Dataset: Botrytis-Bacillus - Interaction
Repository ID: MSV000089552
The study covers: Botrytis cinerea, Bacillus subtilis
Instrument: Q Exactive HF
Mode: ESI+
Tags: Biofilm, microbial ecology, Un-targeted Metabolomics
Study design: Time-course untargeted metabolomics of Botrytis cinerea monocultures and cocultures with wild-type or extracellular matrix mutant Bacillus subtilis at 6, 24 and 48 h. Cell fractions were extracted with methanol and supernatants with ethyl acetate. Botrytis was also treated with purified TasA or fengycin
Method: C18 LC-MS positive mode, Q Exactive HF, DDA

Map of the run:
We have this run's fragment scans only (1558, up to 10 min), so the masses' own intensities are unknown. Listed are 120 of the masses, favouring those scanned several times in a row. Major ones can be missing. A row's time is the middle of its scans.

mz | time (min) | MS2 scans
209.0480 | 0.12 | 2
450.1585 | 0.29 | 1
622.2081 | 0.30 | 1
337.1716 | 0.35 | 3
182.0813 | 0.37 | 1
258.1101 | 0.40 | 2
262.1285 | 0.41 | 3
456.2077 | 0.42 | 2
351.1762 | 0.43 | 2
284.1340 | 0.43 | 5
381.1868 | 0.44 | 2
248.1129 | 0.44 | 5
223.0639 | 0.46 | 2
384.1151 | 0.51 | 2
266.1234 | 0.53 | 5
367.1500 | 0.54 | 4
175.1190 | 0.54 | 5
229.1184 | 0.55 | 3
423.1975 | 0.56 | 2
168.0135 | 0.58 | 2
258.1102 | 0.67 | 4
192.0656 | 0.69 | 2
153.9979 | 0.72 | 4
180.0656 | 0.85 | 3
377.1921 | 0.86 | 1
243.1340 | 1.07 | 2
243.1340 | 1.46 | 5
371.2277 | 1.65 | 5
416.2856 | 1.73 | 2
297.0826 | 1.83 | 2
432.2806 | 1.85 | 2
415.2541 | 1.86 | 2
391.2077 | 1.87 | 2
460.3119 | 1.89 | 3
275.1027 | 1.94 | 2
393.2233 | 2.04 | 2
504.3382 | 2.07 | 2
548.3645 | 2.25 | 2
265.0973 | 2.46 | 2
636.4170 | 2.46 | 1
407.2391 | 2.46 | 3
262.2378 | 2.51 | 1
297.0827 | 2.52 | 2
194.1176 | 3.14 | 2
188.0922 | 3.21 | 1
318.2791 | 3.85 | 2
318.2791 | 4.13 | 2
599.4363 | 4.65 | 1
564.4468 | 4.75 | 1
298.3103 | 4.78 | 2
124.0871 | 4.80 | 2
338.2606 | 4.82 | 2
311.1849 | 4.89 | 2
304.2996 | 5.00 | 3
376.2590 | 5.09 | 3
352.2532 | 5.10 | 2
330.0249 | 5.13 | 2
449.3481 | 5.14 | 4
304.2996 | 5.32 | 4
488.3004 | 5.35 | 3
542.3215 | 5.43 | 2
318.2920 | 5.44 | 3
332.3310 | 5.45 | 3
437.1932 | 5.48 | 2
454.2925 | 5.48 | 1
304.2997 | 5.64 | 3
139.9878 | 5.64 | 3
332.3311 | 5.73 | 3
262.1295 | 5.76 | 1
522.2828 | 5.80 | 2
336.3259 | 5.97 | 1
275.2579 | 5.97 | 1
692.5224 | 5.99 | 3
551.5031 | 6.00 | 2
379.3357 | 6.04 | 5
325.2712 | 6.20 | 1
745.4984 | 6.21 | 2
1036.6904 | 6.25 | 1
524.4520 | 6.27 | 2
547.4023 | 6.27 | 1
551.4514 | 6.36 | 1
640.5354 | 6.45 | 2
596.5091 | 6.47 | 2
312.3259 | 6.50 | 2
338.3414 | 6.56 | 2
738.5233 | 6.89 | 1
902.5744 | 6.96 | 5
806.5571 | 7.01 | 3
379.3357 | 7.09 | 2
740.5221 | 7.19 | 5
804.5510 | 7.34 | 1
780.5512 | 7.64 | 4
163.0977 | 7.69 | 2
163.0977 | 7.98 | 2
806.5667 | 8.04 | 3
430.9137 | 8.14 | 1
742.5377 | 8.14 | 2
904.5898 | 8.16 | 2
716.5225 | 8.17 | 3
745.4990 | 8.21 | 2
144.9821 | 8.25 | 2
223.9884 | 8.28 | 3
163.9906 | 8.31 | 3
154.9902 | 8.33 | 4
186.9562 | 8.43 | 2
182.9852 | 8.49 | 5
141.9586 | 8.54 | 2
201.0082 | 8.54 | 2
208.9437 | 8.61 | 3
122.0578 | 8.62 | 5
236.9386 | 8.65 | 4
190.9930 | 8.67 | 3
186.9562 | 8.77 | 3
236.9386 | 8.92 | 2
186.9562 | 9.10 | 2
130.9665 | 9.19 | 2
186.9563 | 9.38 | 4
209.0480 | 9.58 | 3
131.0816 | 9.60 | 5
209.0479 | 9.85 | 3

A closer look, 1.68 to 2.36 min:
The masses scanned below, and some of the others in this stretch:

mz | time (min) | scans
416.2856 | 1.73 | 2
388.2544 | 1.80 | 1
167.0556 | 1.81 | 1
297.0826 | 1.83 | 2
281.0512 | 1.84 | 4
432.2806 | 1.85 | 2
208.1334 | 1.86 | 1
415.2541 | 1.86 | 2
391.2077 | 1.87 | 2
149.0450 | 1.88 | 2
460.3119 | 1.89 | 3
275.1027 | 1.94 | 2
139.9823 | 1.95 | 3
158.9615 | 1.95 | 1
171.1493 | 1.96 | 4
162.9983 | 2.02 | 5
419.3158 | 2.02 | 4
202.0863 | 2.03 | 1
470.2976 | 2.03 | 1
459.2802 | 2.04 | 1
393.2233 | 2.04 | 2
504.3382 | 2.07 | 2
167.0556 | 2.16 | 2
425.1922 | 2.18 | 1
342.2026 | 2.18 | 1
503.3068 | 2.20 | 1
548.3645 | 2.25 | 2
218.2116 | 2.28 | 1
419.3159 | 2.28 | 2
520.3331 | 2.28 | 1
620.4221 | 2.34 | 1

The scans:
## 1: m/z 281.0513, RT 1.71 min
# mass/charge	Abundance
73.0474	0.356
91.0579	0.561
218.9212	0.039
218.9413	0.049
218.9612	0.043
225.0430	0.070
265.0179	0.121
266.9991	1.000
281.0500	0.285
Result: Likely siloxane background ion. (p = 0.95)

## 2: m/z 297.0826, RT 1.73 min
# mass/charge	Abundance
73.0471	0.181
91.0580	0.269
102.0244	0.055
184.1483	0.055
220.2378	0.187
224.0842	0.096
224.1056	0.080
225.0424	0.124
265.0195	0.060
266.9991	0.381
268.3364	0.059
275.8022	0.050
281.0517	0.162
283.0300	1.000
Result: Probably not a sample metabolite as such: iron adduct ion, FeC10H25O4S+. (p = 0.68)

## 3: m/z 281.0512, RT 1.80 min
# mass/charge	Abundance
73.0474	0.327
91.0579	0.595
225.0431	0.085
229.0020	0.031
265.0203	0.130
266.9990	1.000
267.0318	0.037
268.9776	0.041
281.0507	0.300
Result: Likely siloxane background ion. (p = 0.95)

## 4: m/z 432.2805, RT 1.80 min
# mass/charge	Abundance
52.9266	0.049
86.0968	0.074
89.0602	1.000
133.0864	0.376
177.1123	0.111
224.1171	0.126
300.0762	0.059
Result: Likely Nonaethylene glycol, OCCOCCOCCOCCOCCOCCOCCOCCOCCO (C18H38O10, [M+NH4]+). (p = 0.85).
Annotated peaks: 89.0602 = C4H9O2+ from *CCOCCO; 133.0864 = C6H13O3+ from *CCOCCOCCO; 177.1123 = C8H17O4+ from *CCOCCOCCOCCO
Possible structures for C18H38O10 [M+NH4]+ (probability): 0.85 Nonaethylene glycol, OCCOCCOCCOCCOCCOCCOCCOCCOCCO; 0.15 not listed

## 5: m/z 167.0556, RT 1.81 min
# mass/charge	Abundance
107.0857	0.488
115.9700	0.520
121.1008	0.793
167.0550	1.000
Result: Likely inorganic or metal-containing ion. A better scan would help confirm this. (p = 0.78)

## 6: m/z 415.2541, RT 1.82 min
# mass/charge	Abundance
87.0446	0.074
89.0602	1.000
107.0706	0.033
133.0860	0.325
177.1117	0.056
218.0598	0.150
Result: Elutes with scan 4, and the two masses fit one molecule, C18H38O10, as [M+NH4]+ there and [M+H]+ here. C18H38O10, seen as [M+H]+; assigned to Nonaethylene glycol, OCCOCCOCCOCCOCCOCCOCCOCCOCCO. (p = 0.91). Likely class: Organooxygen compounds.
Annotated peaks: 87.0446 = C4H7O2+; 89.0602 = C4H9O2+ from *CCOCCO; 133.0860 = C6H13O3+ from *CCOCCOCCO; 177.1117 = C8H17O4+ from *CCOCCOCCOCCO
Possible structures for C18H38O10 [M+H]+ (probability): 0.91 Nonaethylene glycol, OCCOCCOCCOCCOCCOCCOCCOCCOCCO; 0.09 not listed

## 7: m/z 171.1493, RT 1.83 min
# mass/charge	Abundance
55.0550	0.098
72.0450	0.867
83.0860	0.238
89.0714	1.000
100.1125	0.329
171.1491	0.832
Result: Ion C9H19N2O+, likely [M+H]+ of C9H18N2O; structure open. (p = 0.89).
Annotated peaks: 55.0550 = C4H7+ (loss of C5H12N2O); 72.0450 = C3H6NO+ (loss of C6H13N); 83.0860 = C6H11+ (loss of C3H8N2O); 89.0714 = C3H9N2O+ (loss of C6H10); 100.1125 = C6H14N+ (loss of C3H5NO); 171.1491 = C9H19N2O+ precursor
Possible structures for C9H18N2O [M+H]+ (probability): 0.28 3-Cyclohexyl-1,1-dimethylurea, CN(C)C(=O)NC1CCCCC1; 0.72 not listed

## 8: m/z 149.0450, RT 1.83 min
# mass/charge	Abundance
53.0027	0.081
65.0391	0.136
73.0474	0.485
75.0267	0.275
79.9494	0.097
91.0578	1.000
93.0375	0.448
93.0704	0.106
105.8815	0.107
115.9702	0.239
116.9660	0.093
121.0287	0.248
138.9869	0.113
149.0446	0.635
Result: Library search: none. No confident formula.

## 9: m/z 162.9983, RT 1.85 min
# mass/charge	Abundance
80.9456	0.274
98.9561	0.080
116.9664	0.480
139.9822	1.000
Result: Likely inorganic or metal-containing ion. (p = 0.80)

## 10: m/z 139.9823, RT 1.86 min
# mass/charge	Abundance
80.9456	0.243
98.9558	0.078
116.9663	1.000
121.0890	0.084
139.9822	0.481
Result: Likely inorganic or metal-containing ion. (p = 0.80)

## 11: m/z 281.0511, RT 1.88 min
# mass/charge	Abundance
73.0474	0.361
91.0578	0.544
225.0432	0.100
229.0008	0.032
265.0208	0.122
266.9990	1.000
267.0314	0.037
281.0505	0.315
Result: Likely siloxane background ion. (p = 0.95)

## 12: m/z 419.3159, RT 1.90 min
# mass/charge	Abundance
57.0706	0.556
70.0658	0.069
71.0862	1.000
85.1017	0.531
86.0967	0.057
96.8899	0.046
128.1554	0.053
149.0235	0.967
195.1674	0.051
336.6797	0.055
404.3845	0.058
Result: Ion C26H43O4+, likely [M+H]+ of C26H42O4; structure open. (p = 0.97). Likely class: Benzene and substituted derivatives.
Annotated peaks: 57.0706 = C4H9+; 71.0862 = C5H11+; 85.1017 = C6H13+; 149.0235 = C8H5O3+

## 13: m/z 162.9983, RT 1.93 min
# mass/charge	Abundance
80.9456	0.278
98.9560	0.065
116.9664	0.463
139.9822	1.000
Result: Likely inorganic or metal-containing ion. (p = 0.80)

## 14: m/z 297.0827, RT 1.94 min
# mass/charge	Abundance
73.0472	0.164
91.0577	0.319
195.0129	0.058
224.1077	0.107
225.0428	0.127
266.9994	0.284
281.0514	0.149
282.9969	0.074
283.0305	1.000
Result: Probably not a sample metabolite as such: iron adduct ion, FeC10H25O4S+. (p = 0.68)

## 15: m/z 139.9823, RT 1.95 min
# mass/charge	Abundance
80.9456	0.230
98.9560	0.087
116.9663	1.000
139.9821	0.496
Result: Likely inorganic or metal-containing ion. (p = 0.80)

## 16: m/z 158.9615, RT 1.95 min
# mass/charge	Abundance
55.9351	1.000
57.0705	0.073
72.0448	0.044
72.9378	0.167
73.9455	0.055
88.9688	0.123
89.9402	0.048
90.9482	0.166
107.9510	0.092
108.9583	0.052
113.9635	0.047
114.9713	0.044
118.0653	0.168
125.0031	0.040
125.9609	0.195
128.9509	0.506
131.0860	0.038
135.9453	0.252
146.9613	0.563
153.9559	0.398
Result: Likely salt cluster ion. (p = 0.80)

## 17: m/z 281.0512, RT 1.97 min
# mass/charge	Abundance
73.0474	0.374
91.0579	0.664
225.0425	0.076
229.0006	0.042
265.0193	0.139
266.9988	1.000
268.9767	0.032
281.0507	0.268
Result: Likely siloxane background ion. (p = 0.95)

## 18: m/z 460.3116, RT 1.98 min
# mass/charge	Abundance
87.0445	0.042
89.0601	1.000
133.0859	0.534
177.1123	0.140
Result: [M+NH4]+ of C20H42O10; best candidate, uncertain: PEG-10EO, CCOCCOCCOCCOCCOCCOCCOCCOCCOCCO. (p = 0.54).
Annotated peaks: 87.0445 = C4H7O2+; 89.0601 = C4H9O2+; 133.0859 = C6H13O3+; 177.1123 = C8H17O4+
Possible structures for C20H42O10 [M+NH4]+ (probability): 0.54 PEG-10EO, CCOCCOCCOCCOCCOCCOCCOCCOCCOCCO; 0.46 not listed

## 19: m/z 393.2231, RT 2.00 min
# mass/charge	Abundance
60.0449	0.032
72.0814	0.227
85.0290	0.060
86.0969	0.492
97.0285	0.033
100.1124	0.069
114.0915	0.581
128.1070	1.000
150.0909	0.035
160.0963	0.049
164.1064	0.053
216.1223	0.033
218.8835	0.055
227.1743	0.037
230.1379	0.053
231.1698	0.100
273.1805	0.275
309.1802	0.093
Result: Ion C17H33N2O8+, likely [M+H]+ of C17H32N2O8; structure open. (p = 0.87).
Annotated peaks: 72.0814 = C4H10N+; 85.0290 = C4H5O2+; 86.0969 = C5H12N+; 100.1124 = C6H14N+; 114.0915 = C6H12NO+; 128.1070 = C7H14NO+; 160.0963 = C7H14NO3+; 164.1064 = C10H14NO+; 273.1805 = C13H25N2O4+ (loss of C4H8O4)

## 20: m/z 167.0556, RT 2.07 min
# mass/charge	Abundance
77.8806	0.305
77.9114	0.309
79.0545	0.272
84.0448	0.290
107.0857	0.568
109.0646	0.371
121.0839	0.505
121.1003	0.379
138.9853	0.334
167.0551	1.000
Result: Likely inorganic or metal-containing ion. A better scan would help confirm this. (p = 0.78)

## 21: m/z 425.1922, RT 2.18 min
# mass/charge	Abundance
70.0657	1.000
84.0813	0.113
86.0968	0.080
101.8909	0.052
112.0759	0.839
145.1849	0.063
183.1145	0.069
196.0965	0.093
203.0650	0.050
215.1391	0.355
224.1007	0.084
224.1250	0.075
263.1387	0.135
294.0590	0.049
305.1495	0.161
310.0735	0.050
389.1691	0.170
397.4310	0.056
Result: Ion C20H29N2O8+, likely [M+H]+ of C20H28N2O8; structure open. (p = 0.72).
Annotated peaks: 70.0657 = C4H8N+; 84.0813 = C5H10N+; 86.0968 = C5H12N+; 112.0759 = C6H10NO+; 196.0965 = C10H14NO3+; 215.1391 = C10H19N2O3+; 263.1387 = C14H19N2O3+ (loss of C6H10O5); 305.1495 = C16H21N2O4+ (loss of C4H8O4)
Possible structures for C20H28N2O8 [M+H]+ (probability): 0.12 O=C(O)C(Cc1ccccc1)NC(=O)C1CCCN1CC1(O)OC(CO)C(O)C1O (in silico); 0.04 O=C(O)C(Cc1ccccc1)NC(=O)C1CCCN1C1OC(CO)C(O)C(O)C1O (in silico); 0.84 not listed

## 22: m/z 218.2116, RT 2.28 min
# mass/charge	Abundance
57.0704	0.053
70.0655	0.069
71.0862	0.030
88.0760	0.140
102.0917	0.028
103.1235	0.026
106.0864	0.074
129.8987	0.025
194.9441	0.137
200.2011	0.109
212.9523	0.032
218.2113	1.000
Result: [M+H]+ of C12H27NO2; best candidate, uncertain: 2-[2-hydroxyethyl(octyl)amino]ethanol, CCCCCCCCN(CCO)CCO. (p = 0.56). Likely class: Organonitrogen compounds.
Annotated peaks: 57.0704 = C4H9+ (loss of C8H19NO2); 70.0655 = C4H8N+; 71.0862 = C5H11+ (loss of C7H17NO2); 88.0760 = C4H10NO+ (loss of C8H18O); 102.0917 = C5H12NO+ (loss of C7H16O); 106.0864 = C4H12NO2+ (loss of C8H16); 200.2011 = C12H26NO+ (loss of H2O); 218.2113 = C12H28NO2+ precursor
Possible structures (probability): 0.56 2-[2-hydroxyethyl(octyl)amino]ethanol, CCCCCCCCN(CCO)CCO as [M+H]+; 0.07 Dodecanoic acid, CCCCCCCCCCCC(=O)O as [M+NH4]+; 0.37 not listed

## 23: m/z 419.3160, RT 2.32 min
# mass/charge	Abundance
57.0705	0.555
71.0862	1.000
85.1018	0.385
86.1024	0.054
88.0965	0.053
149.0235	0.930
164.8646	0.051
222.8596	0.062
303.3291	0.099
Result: Ion C26H43O4+, likely [M+H]+ of C26H42O4; structure open. (p = 0.97).
Annotated peaks: 57.0705 = C4H9+; 71.0862 = C5H11+; 85.1018 = C6H13+; 149.0235 = C8H5O3+

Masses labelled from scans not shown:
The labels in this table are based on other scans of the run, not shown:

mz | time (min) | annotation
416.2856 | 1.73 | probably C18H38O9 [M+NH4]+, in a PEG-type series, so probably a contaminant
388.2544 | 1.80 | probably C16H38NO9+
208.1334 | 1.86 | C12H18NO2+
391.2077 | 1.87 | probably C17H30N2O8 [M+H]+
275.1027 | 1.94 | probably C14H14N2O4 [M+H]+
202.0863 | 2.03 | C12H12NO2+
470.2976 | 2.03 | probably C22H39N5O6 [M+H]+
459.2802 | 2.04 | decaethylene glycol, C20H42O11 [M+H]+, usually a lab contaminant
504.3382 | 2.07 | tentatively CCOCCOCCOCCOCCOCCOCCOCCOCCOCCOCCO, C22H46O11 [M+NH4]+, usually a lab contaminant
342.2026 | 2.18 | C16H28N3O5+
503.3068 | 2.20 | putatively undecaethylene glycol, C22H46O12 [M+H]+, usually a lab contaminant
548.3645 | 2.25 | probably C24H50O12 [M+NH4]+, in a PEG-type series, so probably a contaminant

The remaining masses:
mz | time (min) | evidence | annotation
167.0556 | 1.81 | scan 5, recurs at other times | probably an inorganic or metal-containing ion (perhaps background, or a peak's tail)
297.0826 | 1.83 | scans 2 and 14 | probably an iron adduct ion
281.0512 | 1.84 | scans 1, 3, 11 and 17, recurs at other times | probably a siloxane background ion (perhaps background, or a peak's tail)
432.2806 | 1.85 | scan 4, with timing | probably [M+NH4]+ of the molecule that gives 415.2541 (Nonaethylene glycol), usually a lab contaminant
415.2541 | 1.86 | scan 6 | Nonaethylene glycol, C18H38O10 [M+H]+, usually a lab contaminant
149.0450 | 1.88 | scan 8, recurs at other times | no label (perhaps background, or a peak's tail)
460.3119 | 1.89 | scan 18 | tentatively PEG-10EO, C20H42O10 [M+NH4]+, usually a lab contaminant
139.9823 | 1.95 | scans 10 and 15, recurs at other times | probably an inorganic or metal-containing ion (perhaps background, or a peak's tail)
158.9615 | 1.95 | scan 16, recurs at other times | probably a salt cluster ion (perhaps background, or a peak's tail)
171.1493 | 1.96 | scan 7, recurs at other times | probably C9H18N2O [M+H]+ (perhaps background, or a peak's tail)
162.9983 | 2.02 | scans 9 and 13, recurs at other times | probably an inorganic or metal-containing ion (perhaps background, or a peak's tail)
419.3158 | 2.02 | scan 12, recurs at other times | probably C26H42O4 [M+H]+ (perhaps background, or a peak's tail)
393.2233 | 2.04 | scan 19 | probably C17H32N2O8 [M+H]+
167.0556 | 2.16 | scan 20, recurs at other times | probably an inorganic or metal-containing ion (perhaps background, or a peak's tail)
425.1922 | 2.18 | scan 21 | probably C20H28N2O8 [M+H]+
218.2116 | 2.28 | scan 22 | tentatively 2-[2-hydroxyethyl(octyl)amino]ethanol, C12H27NO2 [M+H]+, usually a lab contaminant
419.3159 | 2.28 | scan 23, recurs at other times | probably C26H42O4 [M+H]+ (perhaps background, or a peak's tail)
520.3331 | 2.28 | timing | probably [M+NH4]+ of the molecule that gives 503.3068 (putatively undecaethylene glycol), usually a lab contaminant
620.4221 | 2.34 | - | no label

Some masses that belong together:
- At 1.86 min, 2 masses probably come from one molecule, Nonaethylene glycol (C18H38O10), usually a lab contaminant: 415.2541 [M+H]+ and 432.2806 [M+NH4]+.
- At 2.20 min, 2 masses probably come from one molecule, putatively undecaethylene glycol (C22H46O12), usually a lab contaminant: 503.3068 [M+H]+ and 520.3331 [M+NH4]+.